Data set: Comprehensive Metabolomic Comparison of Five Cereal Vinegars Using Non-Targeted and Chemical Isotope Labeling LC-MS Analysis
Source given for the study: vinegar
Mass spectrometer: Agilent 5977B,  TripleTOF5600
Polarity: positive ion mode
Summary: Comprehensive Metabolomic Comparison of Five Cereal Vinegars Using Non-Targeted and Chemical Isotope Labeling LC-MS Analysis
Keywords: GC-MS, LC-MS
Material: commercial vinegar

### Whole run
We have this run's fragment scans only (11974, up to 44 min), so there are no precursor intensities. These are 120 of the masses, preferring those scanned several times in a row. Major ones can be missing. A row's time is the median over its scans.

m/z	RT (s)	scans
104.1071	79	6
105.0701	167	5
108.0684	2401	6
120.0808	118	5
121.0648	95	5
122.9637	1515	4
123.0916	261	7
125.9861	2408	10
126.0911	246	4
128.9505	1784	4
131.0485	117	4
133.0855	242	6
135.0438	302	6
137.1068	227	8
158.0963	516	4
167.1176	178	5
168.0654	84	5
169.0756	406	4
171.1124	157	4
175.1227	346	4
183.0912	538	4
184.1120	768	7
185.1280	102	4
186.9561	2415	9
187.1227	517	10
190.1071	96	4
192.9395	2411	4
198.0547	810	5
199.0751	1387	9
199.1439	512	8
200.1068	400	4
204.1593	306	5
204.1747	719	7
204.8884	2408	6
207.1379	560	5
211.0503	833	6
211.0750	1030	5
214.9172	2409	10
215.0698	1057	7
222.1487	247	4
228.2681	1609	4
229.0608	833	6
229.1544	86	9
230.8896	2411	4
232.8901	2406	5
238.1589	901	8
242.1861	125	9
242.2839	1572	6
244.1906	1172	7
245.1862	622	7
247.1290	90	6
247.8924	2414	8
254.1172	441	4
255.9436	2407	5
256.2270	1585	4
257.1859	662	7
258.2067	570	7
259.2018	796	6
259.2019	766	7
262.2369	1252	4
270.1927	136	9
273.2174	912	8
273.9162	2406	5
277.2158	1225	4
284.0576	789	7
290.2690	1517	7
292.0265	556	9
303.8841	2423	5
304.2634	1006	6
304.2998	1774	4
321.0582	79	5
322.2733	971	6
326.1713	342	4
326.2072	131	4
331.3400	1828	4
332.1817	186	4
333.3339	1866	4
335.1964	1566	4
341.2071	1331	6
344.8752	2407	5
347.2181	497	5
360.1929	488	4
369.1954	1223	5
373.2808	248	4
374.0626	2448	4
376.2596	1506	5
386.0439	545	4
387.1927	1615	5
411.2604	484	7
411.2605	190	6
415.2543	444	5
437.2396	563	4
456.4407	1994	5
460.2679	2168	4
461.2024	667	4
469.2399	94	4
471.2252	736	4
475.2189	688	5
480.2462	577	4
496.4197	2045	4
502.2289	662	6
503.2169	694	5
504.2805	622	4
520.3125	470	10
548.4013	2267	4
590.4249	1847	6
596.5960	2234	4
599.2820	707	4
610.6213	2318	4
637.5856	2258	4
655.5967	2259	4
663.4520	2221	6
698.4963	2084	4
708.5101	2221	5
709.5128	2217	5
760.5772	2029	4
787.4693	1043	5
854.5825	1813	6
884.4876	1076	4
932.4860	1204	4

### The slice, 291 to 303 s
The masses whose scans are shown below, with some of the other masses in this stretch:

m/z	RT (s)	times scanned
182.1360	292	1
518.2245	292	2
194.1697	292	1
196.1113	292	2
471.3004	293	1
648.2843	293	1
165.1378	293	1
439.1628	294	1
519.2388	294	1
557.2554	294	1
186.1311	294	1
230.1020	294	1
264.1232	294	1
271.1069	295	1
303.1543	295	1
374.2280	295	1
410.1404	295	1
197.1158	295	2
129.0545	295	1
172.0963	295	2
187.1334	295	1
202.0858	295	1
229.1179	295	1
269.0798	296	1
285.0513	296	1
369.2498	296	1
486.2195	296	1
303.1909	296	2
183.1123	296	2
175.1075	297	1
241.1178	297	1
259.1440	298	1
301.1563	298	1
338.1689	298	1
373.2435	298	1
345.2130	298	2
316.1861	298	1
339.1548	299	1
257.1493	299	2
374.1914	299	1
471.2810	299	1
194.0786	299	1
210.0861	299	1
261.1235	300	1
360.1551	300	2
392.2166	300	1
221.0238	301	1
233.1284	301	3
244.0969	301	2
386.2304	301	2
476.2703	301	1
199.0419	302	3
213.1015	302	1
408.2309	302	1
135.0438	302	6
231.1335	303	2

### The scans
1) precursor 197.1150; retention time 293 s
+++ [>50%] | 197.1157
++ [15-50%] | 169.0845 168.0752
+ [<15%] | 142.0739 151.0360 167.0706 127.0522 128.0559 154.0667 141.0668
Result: Composition C14H14N+; not identified further. The selected precursor is its M+1 isotope peak.

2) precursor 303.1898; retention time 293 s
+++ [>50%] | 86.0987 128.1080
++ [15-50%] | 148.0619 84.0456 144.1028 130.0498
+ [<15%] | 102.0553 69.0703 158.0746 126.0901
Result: Fragments with one fitting formula: 130.0498 C5H8NO3+, 102.0553 C4H8NO2+, 84.0456 C4H6NO+, 69.0703 C5H9+. No confident formula. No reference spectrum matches.

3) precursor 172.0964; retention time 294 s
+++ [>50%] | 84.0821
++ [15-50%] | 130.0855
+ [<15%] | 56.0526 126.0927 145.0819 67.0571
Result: Best ion formula, uncertain: C8H14NO3+. This spectrum alone may not be enough to confirm it.

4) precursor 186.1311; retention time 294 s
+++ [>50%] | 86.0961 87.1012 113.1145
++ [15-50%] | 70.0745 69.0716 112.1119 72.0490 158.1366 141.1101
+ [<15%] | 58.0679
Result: Mass differences fit CO to 158.1366, CH3NO to 141.1101. Fragments with one fitting formula: 112.1119 C7H14N+, 86.0961 C5H12N+. No confident formula. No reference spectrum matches.

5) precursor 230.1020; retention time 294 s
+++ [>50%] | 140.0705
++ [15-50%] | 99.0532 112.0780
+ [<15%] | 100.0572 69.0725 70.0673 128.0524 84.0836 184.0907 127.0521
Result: Best ion formula, uncertain: C10H16NO5+. This spectrum alone may not be enough to confirm it.
Structure candidates for C10H15NO5 [M+H]+, most likely first: 7% CC1OC(=O)C2(CO)N(C)C(=O)C(C)C12O; 6% Cc1ncc(CO)c(C(O)C(O)CO)c1O; 87% something else
Peaks: 140.0705 C7H10NO2+ (C3H6O3 lost)

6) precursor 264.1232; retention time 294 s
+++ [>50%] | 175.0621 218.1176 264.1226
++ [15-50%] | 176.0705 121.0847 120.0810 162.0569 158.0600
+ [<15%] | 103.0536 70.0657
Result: Composition C14H18NO4+; not identified further. Possibly formed in the source.
Peaks: 70.0657 C4H8N+; 103.0536 C8H7+; 120.0810 C8H10N+; 158.0600 C10H8NO+; 175.0621 C10H9NO2+•; 176.0705 C10H10NO2+ (C4H8O2 lost); 218.1176 C13H16NO2+ (CH2O2 lost); 264.1226 C14H18NO4+ precursor

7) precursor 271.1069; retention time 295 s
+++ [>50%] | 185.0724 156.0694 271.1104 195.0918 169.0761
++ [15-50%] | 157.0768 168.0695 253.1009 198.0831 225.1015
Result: Mass differences fit CH2O2 to 225.1015. Ranked ion formulas (unconfirmed): C15H15N2O3+, score 0.96. If right, neutral C15H14N2O3, [M+H]+. If C15H15N2O3+: fragments: 225.1015 C14H13N2O+, 195.0918 C13H11N2+, 185.0724 C11H9N2O+, 169.0761 C11H9N2+, 157.0768 C10H9N2+. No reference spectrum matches.

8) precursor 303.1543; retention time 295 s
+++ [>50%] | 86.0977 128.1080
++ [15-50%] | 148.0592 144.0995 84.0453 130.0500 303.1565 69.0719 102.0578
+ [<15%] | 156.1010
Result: Ion C13H23N2O6+, likely [M+H]+ of C13H22N2O6; structure open.
Peaks: 84.0453 C4H6NO+; 86.0977 C5H12N+; 128.1080 C7H14NO+; 130.0500 C5H8NO3+; 156.1010 C8H14NO2+; 303.1565 C13H23N2O6+ precursor

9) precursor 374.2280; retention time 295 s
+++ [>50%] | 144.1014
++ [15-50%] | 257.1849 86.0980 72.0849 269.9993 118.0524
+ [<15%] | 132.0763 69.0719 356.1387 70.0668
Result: Best ion formula, uncertain: C17H32N3O6+.
Peaks: 118.0524 C7H6N2+•; 132.0763 C4H10N3O2+; 144.1014 C7H14NO2+; 257.1849 C13H25N2O3+

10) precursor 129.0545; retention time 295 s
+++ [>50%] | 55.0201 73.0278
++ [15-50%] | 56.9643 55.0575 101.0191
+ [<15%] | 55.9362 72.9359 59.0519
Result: Best ion formula, uncertain: C6H9O3+. Some main peaks are unassigned, so the spectrum may be mixed.

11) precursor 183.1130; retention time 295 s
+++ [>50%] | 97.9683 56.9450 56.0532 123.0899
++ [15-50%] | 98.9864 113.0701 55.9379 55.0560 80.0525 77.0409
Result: No confident formula. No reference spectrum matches.

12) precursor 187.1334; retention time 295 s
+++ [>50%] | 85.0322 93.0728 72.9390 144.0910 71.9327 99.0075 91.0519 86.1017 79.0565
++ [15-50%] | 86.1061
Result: No confident formula. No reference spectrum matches.

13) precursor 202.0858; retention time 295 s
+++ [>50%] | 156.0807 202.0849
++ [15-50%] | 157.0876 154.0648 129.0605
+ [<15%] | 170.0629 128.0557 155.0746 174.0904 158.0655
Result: Mass differences fit CH2O2 to 156.0807. Ranked ion formulas (unconfirmed): C12H12NO2+, score 0.91. If right, neutral C12H11NO2, [M+H]+. If C12H12NO2+: assigned product ions: 174.0904 C11H12NO+, 156.0807 C11H10N+, 154.0648 C11H8N+. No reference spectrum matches.

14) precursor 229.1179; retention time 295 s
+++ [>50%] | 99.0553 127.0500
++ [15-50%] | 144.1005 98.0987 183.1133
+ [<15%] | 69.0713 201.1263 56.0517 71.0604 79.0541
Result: Ion C10H17N2O4+, likely [M+H]+ of C10H16N2O4; structure open. Likely class: Carboxylic acids and derivatives.
Peaks: 71.0604 C3H7N2+; 79.0541 C6H7+; 99.0553 C4H7N2O+; 127.0500 C5H7N2O2+; 183.1133 C9H15N2O2+ (CH2O2 lost)

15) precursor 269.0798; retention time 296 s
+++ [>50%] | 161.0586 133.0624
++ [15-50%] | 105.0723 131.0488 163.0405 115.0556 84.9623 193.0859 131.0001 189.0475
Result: Best ion formula, uncertain: C14H14NaO4+. This ion alone may not settle the call.

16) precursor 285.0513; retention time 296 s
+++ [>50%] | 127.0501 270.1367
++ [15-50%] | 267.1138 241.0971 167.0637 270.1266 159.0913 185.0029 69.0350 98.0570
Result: Best ion formula, uncertain: C14H14KO4+. This ion alone may not settle the call. Some main peaks are unassigned, so the spectrum may be mixed.

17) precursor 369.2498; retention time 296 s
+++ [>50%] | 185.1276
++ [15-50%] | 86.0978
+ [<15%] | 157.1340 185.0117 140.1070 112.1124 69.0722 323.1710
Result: Composition C18H33N4O4+; not identified further. Likely class: Carboxylic acids and derivatives.
Peaks: 112.1124 C7H14N+; 140.1070 C8H14NO+; 157.1340 C8H17N2O+; 185.1276 C9H17N2O2+

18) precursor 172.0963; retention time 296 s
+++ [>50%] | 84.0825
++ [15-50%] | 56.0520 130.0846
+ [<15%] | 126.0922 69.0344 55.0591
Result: Best ion formula, uncertain: C8H14NO3+. This spectrum alone may not be enough to confirm it. Some main peaks are unassigned, so the spectrum may be mixed.

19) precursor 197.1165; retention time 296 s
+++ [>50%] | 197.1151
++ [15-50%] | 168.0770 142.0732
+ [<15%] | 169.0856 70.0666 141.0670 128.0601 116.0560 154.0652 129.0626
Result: Best ion formula, uncertain: C14H14N+. The selected precursor is its M+1 isotope peak.

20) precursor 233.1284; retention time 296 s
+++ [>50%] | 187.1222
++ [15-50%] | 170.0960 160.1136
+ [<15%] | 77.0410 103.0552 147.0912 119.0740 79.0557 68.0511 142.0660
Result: Ranked ion formulas (unconfirmed): C13H17N2O2+, score 0.93. If right, neutral C13H16N2O2, [M+H]+. If C13H17N2O2+: fragments: 187.1222 C12H15N2+, 170.0960 C12H12N+, 147.0912 C9H11N2+, 142.0660 C10H8N+, 103.0552 C8H7+. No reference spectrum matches.

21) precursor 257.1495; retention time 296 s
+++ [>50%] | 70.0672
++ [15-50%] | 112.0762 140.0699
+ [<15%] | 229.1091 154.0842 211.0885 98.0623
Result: Best ion formula, uncertain: C12H21N2O4+. Some main peaks are unassigned, so the spectrum may be mixed.

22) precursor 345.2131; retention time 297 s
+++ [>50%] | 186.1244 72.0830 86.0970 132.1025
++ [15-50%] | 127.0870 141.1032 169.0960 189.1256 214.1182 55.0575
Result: Ion C15H29N4O5+, likely [M+H]+ of C15H28N4O5; structure open.
Structure candidates for C15H28N4O5 [M+H]+, most likely first: 11% Asn-Val-Ile, CCC(C)C(NC(=O)C(NC(=O)C(N)CC(N)=O)C(C)C)C(=O)O; 5% Asn-Val-Leu, CC(C)CC(NC(=O)C(NC(=O)C(N)CC(N)=O)C(C)C)C(=O)O; 84% something else
Peaks: 86.0970 C5H12N+; 127.0870 C6H11N2O+; 132.1025 C6H14NO2+; 141.1032 C7H13N2O+; 186.1244 C8H16N3O2+; 189.1256 C11H15N3+•; 214.1182 C9H16N3O3+

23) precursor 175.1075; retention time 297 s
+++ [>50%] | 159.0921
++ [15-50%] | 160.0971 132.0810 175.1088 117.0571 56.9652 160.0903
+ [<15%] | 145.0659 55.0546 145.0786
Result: Fragments with one fitting formula: 55.0546 C4H7+. No confident formula. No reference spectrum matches.

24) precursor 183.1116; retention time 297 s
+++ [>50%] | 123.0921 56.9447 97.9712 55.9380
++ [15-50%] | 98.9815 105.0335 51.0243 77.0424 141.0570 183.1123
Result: Mass differences fit C2H4O2 to 123.0921. Fragments with one fitting formula: 123.0921 C7H11N2+. No confident formula. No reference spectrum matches.

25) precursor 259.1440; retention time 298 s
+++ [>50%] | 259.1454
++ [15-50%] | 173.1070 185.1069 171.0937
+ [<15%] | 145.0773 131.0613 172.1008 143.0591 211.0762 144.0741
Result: Composition C15H19N2O2+; not identified further.
Peaks: 131.0613 C8H7N2+; 145.0773 C9H9N2+; 172.1008 C11H12N2+•; 173.1070 C11H13N2+ (C4H6O2 lost); 185.1069 C12H13N2+ (C3H6O2 lost); 259.1454 C15H19N2O2+ precursor

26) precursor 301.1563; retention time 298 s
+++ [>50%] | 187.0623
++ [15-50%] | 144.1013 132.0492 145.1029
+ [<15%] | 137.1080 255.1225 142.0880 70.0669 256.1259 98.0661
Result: Fragments with one fitting formula: 137.1080 C8H13N2+. Ranked ion formulas (unconfirmed): C17H21N2O3+, score 0.08. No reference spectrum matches.

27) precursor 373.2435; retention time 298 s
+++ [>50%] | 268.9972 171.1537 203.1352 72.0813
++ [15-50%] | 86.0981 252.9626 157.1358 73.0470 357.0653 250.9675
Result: Best ion formula, uncertain: C17H33N4O5+. Some main peaks are unassigned, so the spectrum may be mixed.

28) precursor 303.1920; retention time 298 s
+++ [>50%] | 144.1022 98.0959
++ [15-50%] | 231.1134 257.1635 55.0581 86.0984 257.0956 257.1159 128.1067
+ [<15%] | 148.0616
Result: Best ion formula, uncertain: C14H27N2O5+. This spectrum alone may not be enough to confirm it.
Peaks: 98.0959 C6H12N+; 128.1067 C7H14NO+; 144.1022 C7H14NO2+; 148.0616 C5H10NO4+

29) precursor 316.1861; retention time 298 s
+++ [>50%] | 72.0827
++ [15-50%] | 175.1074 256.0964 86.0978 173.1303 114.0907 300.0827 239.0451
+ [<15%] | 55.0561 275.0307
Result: Best ion formula, uncertain: C14H26N3O5+. Some main peaks are unassigned, so the spectrum may be mixed.

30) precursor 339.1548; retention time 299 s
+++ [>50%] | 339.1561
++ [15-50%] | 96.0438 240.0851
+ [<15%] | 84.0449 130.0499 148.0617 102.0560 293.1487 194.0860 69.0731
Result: Ion C16H23N2O6+, likely [M+H]+ of C16H22N2O6; structure open.
Structure candidates for C16H22N2O6 [M+H]+, most likely first: 12% COC(=O)C(CCC(=O)Oc1ccccn1)NC(=O)OC(C)(C)C; 4% Pyriferine b, C=C1CCC(OC)C(=O)C1=C(O)C1(C)NC(=O)CCC(N)C(=O)O1; 84% something else
Peaks: 84.0449 C4H6NO+; 96.0438 C5H6NO+; 102.0560 C4H8NO2+; 130.0499 C5H8NO3+; 148.0617 C5H10NO4+; 293.1487 C15H21N2O4+ (CH2O2 lost); 339.1561 C16H23N2O6+ precursor

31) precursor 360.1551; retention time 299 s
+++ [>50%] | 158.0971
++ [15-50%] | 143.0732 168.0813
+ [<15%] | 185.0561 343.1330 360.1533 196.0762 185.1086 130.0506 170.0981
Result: Ion C18H22N3O5+, likely [M+H]+ of C18H21N3O5; structure open. Likely class: Carboxylic acids and derivatives.
Structure candidates for C18H21N3O5 [M+H]+, most likely first: 10% CC1NC(C(=O)NC(CCC(=O)O)C(=O)O)Cc2c1[nH]c1ccccc21 (in silico); 90% something else
Peaks: 130.0506 C5H8NO3+; 143.0732 C10H9N+•; 158.0971 C11H12N+; 168.0813 C12H10N+; 185.0561 C7H9N2O4+; 185.1086 C12H13N2+; 196.0762 C13H10NO+; 360.1533 C18H22N3O5+ precursor

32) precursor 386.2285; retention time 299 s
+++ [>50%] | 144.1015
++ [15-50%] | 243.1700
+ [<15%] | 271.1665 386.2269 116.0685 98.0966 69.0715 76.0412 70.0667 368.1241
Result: Ion C18H32N3O6+, likely [M+H]+ of C18H31N3O6; structure open. Likely class: Carboxylic acids and derivatives.
Peaks: 98.0966 C6H12N+; 144.1015 C7H14NO2+; 243.1700 C12H23N2O3+; 271.1665 C13H23N2O4+; 386.2269 C18H32N3O6+ precursor

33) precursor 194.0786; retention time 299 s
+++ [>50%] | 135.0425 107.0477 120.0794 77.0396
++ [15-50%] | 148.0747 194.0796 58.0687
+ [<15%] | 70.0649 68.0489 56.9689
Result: Mass differences fit CH2O2 to 148.0747, C2H2O3 to 120.0794. Fragments with one fitting formula: 70.0649 C4H8N+, 68.0489 C4H6N+. Ranked ion formulas (unconfirmed): C8H13NNaO3+, score 0.09. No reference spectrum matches.

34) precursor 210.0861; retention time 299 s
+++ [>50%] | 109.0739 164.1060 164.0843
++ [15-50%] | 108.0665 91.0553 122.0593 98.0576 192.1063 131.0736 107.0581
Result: Fragments with one fitting formula: 108.0665 C3H10NO3+. No confident formula. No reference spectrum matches.

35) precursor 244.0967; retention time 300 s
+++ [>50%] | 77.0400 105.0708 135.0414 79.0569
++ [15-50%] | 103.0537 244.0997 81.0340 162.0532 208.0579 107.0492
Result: Fragments with one fitting formula: 105.0708 C8H9+, 103.0537 C8H7+. No confident formula. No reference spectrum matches.

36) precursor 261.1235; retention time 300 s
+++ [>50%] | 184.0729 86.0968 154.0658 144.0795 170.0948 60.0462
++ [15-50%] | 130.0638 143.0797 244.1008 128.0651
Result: Fragments with one fitting formula: 86.0968 C5H12N+. No confident formula. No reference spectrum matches.

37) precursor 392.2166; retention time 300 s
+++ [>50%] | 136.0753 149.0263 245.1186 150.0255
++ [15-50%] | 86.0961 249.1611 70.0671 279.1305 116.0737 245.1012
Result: Best ion formula, uncertain: C20H30N3O5+.
Structure candidates for C20H29N3O5 [M+H]+, most likely first: 18% Leu-Tyr-Pro, CC(C)CC(N)C(=O)NC(Cc1ccc(O)cc1)C(=O)N1CCCC1C(=O)O; 12% Ile-Tyr-Pro, CCC(C)C(N)C(=O)NC(Cc1ccc(O)cc1)C(=O)N1CCCC1C(=O)O; 8% Tyr-Leu-Pro, CC(C)CC(NC(=O)C(N)Cc1ccc(O)cc1)C(=O)N1CCCC1C(=O)O; 5% Tyr-Ile-Pro, CCC(C)C(NC(=O)C(N)Cc1ccc(O)cc1)C(=O)N1CCCC1C(=O)O; 57% something else
Peaks: 86.0961 C5H12N+; 136.0753 C8H10NO+; 245.1012 C9H15N3O5+•; 245.1186 C15H17O3+; 249.1611 C14H21N2O2+

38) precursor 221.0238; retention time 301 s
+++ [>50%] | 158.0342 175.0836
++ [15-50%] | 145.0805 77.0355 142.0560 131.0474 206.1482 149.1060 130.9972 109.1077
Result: No confident formula. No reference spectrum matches.

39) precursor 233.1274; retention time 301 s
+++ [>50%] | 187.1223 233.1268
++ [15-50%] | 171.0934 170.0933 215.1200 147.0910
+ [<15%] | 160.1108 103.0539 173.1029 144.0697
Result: Mass differences fit CH2O2 to 187.1223. Ranked ion formulas (unconfirmed): C13H17N2O2+, score 0.69. If right, neutral C13H16N2O2, [M+H]+. If C13H17N2O2+: fragment formulas: 187.1223 C12H15N2+, 147.0910 C9H11N2+, 103.0539 C8H7+. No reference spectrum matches.

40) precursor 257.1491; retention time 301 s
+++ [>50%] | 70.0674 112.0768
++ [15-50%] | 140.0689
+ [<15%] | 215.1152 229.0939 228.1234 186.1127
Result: Best ion formula, uncertain: C12H21N2O4+. Some main peaks are unassigned, so the spectrum may be mixed.

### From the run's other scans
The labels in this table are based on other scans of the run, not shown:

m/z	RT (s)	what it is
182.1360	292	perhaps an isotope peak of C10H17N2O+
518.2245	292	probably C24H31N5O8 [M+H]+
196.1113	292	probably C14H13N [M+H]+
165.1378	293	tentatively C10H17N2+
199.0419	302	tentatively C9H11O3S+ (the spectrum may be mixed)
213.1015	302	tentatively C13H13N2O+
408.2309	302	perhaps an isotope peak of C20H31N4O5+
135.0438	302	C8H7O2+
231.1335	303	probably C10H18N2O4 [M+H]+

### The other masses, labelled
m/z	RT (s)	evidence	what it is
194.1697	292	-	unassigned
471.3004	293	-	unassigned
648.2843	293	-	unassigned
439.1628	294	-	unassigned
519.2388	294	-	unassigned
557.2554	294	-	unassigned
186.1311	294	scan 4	unassigned
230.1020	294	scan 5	tentatively C10H16NO5+
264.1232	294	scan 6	C14H18NO4+
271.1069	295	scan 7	unassigned
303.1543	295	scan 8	probably C13H22N2O6 [M+H]+
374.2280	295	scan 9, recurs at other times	tentatively C17H32N3O6+ (perhaps background, or a peak's tail)
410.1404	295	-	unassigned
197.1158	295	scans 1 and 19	perhaps an isotope peak of C14H14N+
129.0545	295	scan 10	tentatively C6H9O3+ (the spectrum may be mixed)
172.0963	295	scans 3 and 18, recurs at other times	tentatively C8H14NO3+ (perhaps background, or a peak's tail)
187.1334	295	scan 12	unassigned
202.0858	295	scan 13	unassigned
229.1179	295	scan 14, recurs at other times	probably C10H16N2O4 [M+H]+ (perhaps background, or a peak's tail)
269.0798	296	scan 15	tentatively C14H14NaO4+
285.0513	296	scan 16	tentatively C14H14KO4+ (the spectrum may be mixed)
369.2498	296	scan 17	C18H33N4O4+
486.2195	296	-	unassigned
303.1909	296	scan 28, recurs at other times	tentatively C14H27N2O5+ (perhaps background, or a peak's tail)
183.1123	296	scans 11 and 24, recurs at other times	unassigned (perhaps background, or a peak's tail)
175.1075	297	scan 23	unassigned
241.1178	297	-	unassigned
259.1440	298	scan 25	C15H19N2O2+
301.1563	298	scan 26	unassigned
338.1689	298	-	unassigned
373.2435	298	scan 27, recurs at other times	tentatively C17H33N4O5+ (the spectrum may be mixed) (perhaps background, or a peak's tail)
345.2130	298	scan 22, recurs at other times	probably C15H28N4O5 [M+H]+ (perhaps background, or a peak's tail)
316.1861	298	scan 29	tentatively C14H26N3O5+ (the spectrum may be mixed)
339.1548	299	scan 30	probably C16H22N2O6 [M+H]+
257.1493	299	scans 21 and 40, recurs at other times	tentatively C12H21N2O4+ (the spectrum may be mixed) (perhaps background, or a peak's tail)
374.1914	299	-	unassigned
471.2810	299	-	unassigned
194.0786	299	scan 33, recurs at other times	unassigned (perhaps background, or a peak's tail)
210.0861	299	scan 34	unassigned
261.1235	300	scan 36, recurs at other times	unassigned (perhaps background, or a peak's tail)
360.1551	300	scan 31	probably C18H21N3O5 [M+H]+
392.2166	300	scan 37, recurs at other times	tentatively C20H30N3O5+ (perhaps background, or a peak's tail)
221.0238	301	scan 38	unassigned
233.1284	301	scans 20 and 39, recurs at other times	unassigned (perhaps background, or a peak's tail)
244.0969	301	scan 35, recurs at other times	unassigned (perhaps background, or a peak's tail)
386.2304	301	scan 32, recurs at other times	probably C18H31N3O6 [M+H]+ (perhaps background, or a peak's tail)
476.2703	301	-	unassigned